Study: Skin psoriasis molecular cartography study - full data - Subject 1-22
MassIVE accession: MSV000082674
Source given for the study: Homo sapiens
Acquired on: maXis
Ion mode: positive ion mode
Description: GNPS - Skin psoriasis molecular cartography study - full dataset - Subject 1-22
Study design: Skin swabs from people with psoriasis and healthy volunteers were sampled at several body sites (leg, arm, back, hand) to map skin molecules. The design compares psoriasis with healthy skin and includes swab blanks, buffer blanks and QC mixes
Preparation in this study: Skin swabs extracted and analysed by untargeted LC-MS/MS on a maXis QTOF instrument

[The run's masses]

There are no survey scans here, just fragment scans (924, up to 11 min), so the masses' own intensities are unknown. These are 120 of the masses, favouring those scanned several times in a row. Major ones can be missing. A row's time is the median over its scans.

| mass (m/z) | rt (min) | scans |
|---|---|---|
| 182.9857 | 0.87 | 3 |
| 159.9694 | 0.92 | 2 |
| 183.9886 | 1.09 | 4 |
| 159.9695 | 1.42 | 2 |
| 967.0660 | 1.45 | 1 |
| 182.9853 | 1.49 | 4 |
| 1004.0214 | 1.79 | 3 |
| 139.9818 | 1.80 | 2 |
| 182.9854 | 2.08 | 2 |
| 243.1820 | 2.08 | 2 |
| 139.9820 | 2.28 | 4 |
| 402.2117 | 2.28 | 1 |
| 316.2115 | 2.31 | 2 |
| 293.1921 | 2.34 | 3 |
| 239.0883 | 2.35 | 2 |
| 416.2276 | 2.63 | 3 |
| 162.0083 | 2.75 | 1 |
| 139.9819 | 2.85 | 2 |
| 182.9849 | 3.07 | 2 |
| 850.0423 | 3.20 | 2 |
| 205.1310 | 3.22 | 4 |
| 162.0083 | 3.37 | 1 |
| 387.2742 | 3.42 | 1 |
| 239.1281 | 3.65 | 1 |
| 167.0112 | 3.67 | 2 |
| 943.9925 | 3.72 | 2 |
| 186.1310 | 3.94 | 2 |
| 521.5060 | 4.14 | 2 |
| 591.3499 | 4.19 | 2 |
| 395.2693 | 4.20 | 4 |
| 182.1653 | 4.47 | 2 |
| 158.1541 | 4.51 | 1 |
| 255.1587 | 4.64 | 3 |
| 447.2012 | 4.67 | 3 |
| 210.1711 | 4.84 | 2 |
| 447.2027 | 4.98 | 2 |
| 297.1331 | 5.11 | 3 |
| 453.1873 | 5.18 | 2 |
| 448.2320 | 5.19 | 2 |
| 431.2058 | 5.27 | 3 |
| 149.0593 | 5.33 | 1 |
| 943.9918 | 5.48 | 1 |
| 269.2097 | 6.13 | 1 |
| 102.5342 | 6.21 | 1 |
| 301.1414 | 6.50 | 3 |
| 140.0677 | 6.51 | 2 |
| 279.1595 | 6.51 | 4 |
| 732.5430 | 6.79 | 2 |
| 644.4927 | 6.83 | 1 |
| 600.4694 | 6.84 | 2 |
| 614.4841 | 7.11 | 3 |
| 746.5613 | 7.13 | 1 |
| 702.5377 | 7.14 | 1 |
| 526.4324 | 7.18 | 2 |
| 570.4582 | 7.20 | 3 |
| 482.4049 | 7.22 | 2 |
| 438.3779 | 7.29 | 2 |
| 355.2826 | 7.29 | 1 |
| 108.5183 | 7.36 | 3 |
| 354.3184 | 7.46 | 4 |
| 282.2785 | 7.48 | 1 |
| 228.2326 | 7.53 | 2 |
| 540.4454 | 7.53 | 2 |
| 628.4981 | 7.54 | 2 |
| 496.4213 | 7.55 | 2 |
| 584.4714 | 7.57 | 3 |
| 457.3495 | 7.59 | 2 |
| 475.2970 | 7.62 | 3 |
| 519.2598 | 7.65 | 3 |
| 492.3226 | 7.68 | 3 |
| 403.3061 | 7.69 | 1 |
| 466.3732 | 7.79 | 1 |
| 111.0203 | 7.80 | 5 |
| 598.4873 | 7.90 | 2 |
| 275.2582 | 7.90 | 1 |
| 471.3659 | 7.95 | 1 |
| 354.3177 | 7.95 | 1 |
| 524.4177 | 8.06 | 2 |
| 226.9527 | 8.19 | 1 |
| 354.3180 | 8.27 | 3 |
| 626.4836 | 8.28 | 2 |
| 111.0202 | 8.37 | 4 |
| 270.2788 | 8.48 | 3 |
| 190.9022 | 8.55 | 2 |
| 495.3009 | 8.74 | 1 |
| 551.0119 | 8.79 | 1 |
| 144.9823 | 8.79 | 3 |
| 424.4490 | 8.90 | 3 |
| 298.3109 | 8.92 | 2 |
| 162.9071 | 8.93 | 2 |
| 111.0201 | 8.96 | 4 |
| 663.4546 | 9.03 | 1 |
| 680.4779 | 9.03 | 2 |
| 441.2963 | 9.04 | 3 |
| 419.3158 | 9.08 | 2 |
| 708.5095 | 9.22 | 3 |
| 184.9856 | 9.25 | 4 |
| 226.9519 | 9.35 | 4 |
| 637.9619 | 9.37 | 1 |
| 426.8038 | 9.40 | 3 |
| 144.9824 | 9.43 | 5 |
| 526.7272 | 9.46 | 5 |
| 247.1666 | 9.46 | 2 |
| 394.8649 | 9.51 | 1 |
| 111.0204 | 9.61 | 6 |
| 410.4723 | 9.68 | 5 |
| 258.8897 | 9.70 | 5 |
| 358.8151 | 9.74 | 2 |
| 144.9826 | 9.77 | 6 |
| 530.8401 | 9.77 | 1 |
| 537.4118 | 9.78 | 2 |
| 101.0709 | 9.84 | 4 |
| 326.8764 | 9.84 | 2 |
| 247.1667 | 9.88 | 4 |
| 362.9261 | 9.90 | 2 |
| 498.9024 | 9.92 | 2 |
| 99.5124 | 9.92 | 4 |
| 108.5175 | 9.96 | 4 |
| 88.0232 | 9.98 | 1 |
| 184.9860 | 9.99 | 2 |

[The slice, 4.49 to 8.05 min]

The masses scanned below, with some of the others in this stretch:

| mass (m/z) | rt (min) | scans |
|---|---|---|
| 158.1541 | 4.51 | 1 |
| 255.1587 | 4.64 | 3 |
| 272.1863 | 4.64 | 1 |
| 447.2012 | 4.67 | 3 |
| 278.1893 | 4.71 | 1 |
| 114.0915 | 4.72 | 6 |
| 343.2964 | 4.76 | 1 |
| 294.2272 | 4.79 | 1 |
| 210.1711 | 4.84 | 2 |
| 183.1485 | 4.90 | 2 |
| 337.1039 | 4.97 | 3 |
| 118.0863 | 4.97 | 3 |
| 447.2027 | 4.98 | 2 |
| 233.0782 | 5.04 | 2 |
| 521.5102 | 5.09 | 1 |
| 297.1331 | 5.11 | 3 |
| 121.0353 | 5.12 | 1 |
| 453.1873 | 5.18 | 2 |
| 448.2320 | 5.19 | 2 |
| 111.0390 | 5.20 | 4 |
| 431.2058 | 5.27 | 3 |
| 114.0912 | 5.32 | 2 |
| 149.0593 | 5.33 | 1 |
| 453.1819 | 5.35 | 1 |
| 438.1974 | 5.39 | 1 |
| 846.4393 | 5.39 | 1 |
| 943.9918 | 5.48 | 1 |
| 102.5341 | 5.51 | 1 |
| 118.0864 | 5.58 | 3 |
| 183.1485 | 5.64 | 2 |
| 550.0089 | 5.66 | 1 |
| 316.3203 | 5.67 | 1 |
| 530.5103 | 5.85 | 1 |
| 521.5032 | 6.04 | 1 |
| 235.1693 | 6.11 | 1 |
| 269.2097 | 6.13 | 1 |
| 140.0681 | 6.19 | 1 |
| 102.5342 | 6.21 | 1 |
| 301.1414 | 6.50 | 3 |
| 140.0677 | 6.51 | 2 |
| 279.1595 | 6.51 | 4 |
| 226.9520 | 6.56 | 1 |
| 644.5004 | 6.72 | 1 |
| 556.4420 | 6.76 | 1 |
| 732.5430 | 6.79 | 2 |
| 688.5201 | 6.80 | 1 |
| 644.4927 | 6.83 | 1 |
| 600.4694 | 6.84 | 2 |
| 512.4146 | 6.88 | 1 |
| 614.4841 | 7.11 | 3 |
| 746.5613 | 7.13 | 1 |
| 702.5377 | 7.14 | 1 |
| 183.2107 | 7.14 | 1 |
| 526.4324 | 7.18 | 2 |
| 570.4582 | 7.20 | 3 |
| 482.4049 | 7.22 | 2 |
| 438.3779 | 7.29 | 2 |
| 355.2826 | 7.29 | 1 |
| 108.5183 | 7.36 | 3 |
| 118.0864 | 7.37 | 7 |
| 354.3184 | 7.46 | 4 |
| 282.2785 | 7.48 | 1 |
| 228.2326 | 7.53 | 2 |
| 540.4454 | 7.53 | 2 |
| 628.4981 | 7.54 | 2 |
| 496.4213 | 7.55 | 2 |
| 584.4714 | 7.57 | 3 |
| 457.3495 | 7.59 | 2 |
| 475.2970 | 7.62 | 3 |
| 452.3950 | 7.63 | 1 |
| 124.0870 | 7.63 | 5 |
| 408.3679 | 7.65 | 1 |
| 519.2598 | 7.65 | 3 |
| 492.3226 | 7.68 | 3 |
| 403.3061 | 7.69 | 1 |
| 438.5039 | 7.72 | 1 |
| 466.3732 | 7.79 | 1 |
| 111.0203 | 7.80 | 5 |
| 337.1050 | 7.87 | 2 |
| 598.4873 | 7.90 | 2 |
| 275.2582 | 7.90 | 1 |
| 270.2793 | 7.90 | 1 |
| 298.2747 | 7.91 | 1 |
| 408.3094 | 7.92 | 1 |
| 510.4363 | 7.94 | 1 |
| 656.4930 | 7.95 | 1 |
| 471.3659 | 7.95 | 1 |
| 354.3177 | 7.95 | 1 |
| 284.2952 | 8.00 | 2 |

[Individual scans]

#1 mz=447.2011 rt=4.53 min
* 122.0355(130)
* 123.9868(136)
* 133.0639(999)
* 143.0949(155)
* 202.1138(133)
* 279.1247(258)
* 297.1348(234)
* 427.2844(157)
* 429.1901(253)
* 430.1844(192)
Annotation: Best ion formula, uncertain: C24H31O8+.

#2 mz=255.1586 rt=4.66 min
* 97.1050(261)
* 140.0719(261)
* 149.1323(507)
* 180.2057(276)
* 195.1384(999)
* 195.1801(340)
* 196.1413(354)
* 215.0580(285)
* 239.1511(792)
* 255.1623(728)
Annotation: Precursor loses C2H4O2 to 195.1384. No formula scored well. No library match.

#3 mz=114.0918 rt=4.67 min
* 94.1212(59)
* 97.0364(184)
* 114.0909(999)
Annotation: Best ion formula, uncertain: C6H12NO+. This scan alone may not settle the call.

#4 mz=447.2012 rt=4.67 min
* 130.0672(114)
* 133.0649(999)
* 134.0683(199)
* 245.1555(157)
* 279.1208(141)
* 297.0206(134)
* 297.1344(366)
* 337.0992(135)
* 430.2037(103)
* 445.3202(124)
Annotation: Best ion formula, uncertain: C24H31O8+.
Peaks: 133.0649 C9H9O+; 279.1208 C15H19O5+; 297.1344 C15H21O6+

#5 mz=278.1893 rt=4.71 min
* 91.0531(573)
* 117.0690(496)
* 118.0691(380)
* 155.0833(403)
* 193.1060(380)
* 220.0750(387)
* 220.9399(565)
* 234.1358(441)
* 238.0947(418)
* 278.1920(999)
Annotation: Best ion formula, uncertain: C20H24N+. Much of the strong signal is not assigned to this ion.

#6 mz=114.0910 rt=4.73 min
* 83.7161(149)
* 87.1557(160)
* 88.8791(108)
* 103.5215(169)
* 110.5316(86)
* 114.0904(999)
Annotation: Best ion formula, uncertain: C6H12NO+. This scan alone may not settle the call.

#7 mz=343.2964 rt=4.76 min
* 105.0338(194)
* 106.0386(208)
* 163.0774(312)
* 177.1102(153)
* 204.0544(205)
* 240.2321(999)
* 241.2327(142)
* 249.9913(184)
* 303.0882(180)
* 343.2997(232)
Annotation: The ion is C19H39N2O3+.

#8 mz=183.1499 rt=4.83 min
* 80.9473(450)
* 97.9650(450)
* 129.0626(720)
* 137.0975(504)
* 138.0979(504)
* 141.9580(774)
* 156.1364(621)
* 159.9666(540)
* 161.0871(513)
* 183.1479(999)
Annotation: Best ion formula, uncertain: C10H19N2O+. This ion alone may not settle the call. Much of the strong signal is not assigned to this ion.

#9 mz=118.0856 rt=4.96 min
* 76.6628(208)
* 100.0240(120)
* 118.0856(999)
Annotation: Best ion formula, uncertain: C5H12NO2+. This scan alone may not settle the call.

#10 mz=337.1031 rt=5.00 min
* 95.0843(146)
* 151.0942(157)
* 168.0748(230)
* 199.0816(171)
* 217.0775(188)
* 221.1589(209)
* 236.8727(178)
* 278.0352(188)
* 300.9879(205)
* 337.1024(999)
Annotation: Best ion formula, uncertain: C18H18NaO5+. This ion alone may not settle the call. Much of the strong signal is not assigned to this ion.

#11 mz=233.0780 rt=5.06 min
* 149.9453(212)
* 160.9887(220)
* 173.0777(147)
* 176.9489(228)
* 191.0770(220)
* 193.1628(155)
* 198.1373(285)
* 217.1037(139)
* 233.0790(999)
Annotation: Best ion formula, uncertain: C11H14NaO4+. This scan alone may not settle the call.

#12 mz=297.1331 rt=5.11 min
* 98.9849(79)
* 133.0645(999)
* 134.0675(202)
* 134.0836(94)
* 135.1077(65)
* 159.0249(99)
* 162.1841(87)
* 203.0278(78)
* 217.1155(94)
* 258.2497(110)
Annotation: Best ion formula, uncertain: C15H21O6+. May be an in-source fragment.
Peaks: 133.0645 C9H9O+

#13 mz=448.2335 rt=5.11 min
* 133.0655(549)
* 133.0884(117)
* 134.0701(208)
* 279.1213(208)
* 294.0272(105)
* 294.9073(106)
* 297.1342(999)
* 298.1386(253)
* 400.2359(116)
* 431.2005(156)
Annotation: Best ion formula, uncertain: C24H34NO7+. This ion alone may not settle the call.
Peaks: 133.0655 C9H9O+; 279.1213 C15H19O5+; 297.1342 C15H21O6+

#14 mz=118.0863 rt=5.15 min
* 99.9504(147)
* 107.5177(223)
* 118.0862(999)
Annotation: Best ion formula, uncertain: C5H12NO2+. This scan alone may not settle the call.

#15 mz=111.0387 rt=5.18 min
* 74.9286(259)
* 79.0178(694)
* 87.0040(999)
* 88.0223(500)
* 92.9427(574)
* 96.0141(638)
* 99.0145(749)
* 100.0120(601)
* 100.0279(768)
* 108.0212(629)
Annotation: No formula scored well. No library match.

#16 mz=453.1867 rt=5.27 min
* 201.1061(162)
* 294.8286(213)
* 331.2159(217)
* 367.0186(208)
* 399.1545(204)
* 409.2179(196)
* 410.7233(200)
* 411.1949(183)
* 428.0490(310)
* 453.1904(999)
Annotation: Best ion formula, uncertain: C24H30NaO7+. This ion alone may not settle the call. Much of the strong signal is not assigned to this ion.

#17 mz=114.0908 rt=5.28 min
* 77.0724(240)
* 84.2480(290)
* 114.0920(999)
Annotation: Best ion formula, uncertain: C6H12NO+. This scan alone may not settle the call.

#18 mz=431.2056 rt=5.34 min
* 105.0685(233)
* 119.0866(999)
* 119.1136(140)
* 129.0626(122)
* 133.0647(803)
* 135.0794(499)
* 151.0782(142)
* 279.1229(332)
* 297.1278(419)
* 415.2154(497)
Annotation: Best ion formula, uncertain: C24H31O7+.
Peaks: 119.0866 C9H11+; 133.0647 C9H9O+; 135.0794 C9H11O+; 279.1229 C15H19O5+; 297.1278 C22H17O+

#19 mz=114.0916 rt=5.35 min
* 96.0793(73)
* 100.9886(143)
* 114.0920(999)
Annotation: Best ion formula, uncertain: C6H12NO+. This scan alone may not settle the call.

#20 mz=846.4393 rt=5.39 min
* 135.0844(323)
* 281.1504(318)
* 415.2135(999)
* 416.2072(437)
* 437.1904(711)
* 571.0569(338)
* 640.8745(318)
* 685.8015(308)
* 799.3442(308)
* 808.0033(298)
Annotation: Best ion formula, uncertain: C48H64NO12+. This ion alone may not settle the call. Much of the strong signal is not assigned to this ion.

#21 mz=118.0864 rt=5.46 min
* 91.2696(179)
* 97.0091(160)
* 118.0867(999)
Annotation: Best ion formula, uncertain: C5H12NO2+. This scan alone may not settle the call.

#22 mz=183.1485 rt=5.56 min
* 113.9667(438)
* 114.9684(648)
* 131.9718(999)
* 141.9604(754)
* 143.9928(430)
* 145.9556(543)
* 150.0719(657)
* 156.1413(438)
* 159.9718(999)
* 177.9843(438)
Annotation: Best ion formula, uncertain: C10H19N2O+. This spectrum alone may not be enough to confirm it. Much of the strong signal is not assigned to this ion.

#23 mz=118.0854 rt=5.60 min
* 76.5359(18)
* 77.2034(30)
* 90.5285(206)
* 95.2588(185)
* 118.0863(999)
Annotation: Best ion formula, uncertain: C5H12NO2+. This scan alone may not settle the call.

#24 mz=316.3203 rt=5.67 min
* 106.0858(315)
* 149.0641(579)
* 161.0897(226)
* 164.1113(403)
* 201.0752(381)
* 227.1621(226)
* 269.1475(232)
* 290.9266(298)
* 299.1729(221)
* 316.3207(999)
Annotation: Best ion formula, uncertain: C19H42NO2+. This scan alone may not settle the call. Much of the strong signal is not assigned to this ion.

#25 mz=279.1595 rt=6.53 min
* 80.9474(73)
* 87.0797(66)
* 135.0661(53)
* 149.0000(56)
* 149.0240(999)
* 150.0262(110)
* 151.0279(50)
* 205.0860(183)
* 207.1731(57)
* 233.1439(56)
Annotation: C16H23O4+; most likely C16H22O4 as [M+H]+. No structure assigned. Class: Benzene and substituted derivatives.
Peaks: 87.0797 C5H11O+; 135.0661 C5H11O4+; 149.0240 C8H5O3+; 205.0860 C12H13O3+ (loss of C4H10O); 207.1731 C14H23O+ (loss of C2O3)
Possible structures for C16H22O4 [M+H]+ (probability): Dibutyl phthalate, CCCCOC(=O)c1ccccc1C(=O)OCCCC, p=0.24; Diisobutyl phthalate, CC(C)COC(=O)c1ccccc1C(=O)OCC(C)C, p=0.05; Octyl hydrogen phthalate, CCCCCCCCOC(=O)c1ccccc1C(=O)O, p=0.03; Butyl isobutyl phthalate, CCCCOC(=O)c1ccccc1C(=O)OCC(C)C, p=0.03; something else, p=0.65

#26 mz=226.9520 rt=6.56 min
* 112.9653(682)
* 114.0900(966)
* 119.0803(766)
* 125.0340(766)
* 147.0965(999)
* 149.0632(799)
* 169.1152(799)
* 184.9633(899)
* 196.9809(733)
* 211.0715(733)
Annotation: No formula scored well. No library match.

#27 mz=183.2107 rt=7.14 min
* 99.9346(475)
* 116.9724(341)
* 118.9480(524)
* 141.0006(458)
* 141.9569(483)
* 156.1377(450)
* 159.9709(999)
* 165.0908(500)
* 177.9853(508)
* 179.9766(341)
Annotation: Best ion formula, uncertain: C13H27+. Much of the strong signal is not assigned to this ion.

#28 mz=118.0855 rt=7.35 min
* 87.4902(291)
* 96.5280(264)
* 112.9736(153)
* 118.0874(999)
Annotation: Best ion formula, uncertain: C5H12NO2+. This scan alone may not settle the call.

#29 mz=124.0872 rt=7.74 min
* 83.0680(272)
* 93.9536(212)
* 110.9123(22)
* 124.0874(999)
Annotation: Best ion formula, uncertain: C6H10N3+. This scan alone may not settle the call.

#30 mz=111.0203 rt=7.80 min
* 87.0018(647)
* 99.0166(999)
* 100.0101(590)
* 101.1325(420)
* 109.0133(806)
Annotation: Best ion formula, uncertain: C2H8O3P+. Much of the strong signal is not assigned to this ion.

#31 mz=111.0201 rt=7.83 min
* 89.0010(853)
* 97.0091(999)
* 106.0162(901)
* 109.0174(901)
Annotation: C2H8O3P+; most likely C2H7O3P as [M+H]+. No structure assigned. Much of the strong signal is not assigned to this ion.

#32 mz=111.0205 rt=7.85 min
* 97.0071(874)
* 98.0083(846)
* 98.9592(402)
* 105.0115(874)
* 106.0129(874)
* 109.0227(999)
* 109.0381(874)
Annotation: Best ion formula, uncertain: C2H8O3P+. This scan alone may not settle the call. Much of the strong signal is not assigned to this ion.

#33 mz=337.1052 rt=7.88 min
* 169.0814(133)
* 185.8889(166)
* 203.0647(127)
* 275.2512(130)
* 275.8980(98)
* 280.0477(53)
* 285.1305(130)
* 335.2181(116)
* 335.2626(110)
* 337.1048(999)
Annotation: Best ion formula, uncertain: C18H18NaO5+. This ion alone may not settle the call.

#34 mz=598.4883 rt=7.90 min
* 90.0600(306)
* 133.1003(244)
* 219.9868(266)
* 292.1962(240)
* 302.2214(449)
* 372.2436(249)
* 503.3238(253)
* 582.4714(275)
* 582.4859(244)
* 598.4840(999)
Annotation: Best ion formula, uncertain: C31H68NO9+. This scan alone may not settle the call. Much of the strong signal is not assigned to this ion.

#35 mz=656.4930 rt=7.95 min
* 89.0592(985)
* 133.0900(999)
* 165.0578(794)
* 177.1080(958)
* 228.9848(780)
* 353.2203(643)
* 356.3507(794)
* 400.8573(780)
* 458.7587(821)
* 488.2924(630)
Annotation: Best ion formula, uncertain: C33H70NO11+. This spectrum alone may not be enough to confirm it.

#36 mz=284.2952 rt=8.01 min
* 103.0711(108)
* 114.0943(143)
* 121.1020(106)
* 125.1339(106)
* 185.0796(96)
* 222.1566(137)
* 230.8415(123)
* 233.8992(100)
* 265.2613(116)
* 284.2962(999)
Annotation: Best ion formula, uncertain: C18H38NO+.

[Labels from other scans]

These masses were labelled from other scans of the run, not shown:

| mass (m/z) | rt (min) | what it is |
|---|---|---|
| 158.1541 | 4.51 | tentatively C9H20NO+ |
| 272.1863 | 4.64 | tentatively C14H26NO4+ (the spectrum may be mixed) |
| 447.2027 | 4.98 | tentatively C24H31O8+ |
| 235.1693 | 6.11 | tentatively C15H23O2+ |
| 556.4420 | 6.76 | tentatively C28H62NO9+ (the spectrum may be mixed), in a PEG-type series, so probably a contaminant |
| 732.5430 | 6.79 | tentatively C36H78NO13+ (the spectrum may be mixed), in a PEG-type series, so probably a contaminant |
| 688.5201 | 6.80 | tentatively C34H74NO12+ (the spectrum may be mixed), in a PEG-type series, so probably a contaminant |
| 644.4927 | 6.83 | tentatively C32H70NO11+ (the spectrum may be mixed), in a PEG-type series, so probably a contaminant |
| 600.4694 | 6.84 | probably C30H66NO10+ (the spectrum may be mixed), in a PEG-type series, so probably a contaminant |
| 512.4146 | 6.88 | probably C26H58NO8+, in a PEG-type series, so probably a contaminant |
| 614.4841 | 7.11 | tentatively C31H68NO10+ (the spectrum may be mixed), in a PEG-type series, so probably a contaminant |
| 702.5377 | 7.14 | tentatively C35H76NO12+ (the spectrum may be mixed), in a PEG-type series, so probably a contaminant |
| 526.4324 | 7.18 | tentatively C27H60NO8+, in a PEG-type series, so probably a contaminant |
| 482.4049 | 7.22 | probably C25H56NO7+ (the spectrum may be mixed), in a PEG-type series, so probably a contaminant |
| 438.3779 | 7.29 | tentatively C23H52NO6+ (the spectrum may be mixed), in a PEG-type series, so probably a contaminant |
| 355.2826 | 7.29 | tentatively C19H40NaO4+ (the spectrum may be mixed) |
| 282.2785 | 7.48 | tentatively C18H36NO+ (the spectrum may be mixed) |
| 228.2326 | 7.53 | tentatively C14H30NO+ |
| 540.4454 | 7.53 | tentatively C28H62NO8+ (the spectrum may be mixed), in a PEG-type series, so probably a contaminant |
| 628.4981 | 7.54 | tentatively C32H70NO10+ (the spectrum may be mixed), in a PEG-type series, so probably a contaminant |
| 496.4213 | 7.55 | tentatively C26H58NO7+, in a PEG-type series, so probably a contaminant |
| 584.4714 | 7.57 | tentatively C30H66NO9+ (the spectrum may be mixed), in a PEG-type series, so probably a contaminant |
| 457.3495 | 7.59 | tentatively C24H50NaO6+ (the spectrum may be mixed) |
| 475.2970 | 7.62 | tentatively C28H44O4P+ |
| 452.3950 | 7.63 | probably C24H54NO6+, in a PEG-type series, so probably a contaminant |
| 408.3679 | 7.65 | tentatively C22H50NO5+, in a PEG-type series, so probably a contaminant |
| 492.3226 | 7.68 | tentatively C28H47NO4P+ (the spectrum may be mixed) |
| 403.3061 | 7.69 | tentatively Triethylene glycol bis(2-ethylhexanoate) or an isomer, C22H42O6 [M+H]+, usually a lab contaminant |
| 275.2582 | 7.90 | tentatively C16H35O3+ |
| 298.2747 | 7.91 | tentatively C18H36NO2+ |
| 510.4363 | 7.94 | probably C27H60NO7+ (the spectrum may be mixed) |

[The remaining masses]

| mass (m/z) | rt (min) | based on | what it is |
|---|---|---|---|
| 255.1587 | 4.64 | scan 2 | unknown |
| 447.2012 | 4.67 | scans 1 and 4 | tentatively C24H31O8+ |
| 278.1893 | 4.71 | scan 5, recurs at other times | tentatively C20H24N+ (the spectrum may be mixed) (perhaps background, or a peak's tail) |
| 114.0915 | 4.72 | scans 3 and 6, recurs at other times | tentatively C6H12NO+ (perhaps background, or a peak's tail) |
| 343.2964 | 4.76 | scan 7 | probably C19H39N2O3+ |
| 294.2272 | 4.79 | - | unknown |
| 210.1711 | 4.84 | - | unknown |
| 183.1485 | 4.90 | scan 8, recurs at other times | tentatively C10H19N2O+ (the spectrum may be mixed) (perhaps background, or a peak's tail) |
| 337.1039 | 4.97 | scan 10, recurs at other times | tentatively C18H18NaO5+ (the spectrum may be mixed) (perhaps background, or a peak's tail) |
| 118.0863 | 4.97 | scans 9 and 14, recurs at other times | tentatively C5H12NO2+ (perhaps background, or a peak's tail) |
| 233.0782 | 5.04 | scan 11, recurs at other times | tentatively C11H14NaO4+ (perhaps background, or a peak's tail) |
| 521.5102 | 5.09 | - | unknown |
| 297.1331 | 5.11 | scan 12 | tentatively C15H21O6+ |
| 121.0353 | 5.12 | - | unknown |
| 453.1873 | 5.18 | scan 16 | tentatively C24H30NaO7+ (the spectrum may be mixed) |
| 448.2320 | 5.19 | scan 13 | tentatively C24H34NO7+ |
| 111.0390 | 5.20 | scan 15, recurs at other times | unknown (perhaps background, or a peak's tail) |
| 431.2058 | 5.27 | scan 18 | tentatively C24H31O7+ |
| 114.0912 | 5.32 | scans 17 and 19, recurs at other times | tentatively C6H12NO+ (perhaps background, or a peak's tail) |
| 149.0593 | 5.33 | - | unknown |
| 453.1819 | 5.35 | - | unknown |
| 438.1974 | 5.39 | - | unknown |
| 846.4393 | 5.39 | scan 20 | tentatively C48H64NO12+ (the spectrum may be mixed) |
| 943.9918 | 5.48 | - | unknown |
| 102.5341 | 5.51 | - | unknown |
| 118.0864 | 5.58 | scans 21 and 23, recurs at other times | tentatively C5H12NO2+ (perhaps background, or a peak's tail) |
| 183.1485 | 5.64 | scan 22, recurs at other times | tentatively C10H19N2O+ (the spectrum may be mixed) (perhaps background, or a peak's tail) |
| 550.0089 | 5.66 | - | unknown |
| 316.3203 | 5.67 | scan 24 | tentatively C19H42NO2+ (the spectrum may be mixed) |
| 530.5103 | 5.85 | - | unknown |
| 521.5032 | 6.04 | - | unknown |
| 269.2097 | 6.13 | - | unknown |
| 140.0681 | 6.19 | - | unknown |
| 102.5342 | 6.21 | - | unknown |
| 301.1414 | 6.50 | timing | probably [M+Na]+ of the molecule that gives 279.1595 (C16H22O4) |
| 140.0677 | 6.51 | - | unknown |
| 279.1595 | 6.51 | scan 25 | probably C16H22O4 [M+H]+ |
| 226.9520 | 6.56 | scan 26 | unknown |
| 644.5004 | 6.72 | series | probably an ethoxylated polymer, one of a series 44.026 Da apart in neutral mass |
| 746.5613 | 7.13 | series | probably an ethoxylated polymer, one of a series 44.026 Da apart in neutral mass |
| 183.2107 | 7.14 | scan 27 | tentatively C13H27+ (the spectrum may be mixed) |
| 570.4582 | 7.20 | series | probably an ethoxylated polymer, one of a series 44.026 Da apart in neutral mass |
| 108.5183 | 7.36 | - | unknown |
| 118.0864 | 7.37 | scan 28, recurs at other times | tentatively C5H12NO2+ (perhaps background, or a peak's tail) |
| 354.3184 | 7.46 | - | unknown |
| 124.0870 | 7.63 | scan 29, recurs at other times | tentatively C6H10N3+ (perhaps background, or a peak's tail) |
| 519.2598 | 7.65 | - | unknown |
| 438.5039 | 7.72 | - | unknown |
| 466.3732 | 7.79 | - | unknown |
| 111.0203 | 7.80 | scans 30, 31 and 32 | probably C2H7O3P [M+H]+ (the spectrum may be mixed) |
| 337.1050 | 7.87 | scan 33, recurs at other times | tentatively C18H18NaO5+ (perhaps background, or a peak's tail) |
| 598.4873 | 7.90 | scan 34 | tentatively C31H68NO9+ (the spectrum may be mixed) |
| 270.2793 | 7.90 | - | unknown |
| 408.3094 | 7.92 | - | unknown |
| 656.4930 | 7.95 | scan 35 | tentatively C33H70NO11+ |
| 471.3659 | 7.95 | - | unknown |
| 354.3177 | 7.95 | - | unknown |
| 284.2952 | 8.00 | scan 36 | tentatively C18H38NO+ |

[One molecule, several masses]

- At 6.51 min, 2 masses probably come from one molecule, C16H22O4: 279.1595 [M+H]+ and 301.1414 [M+Na]+.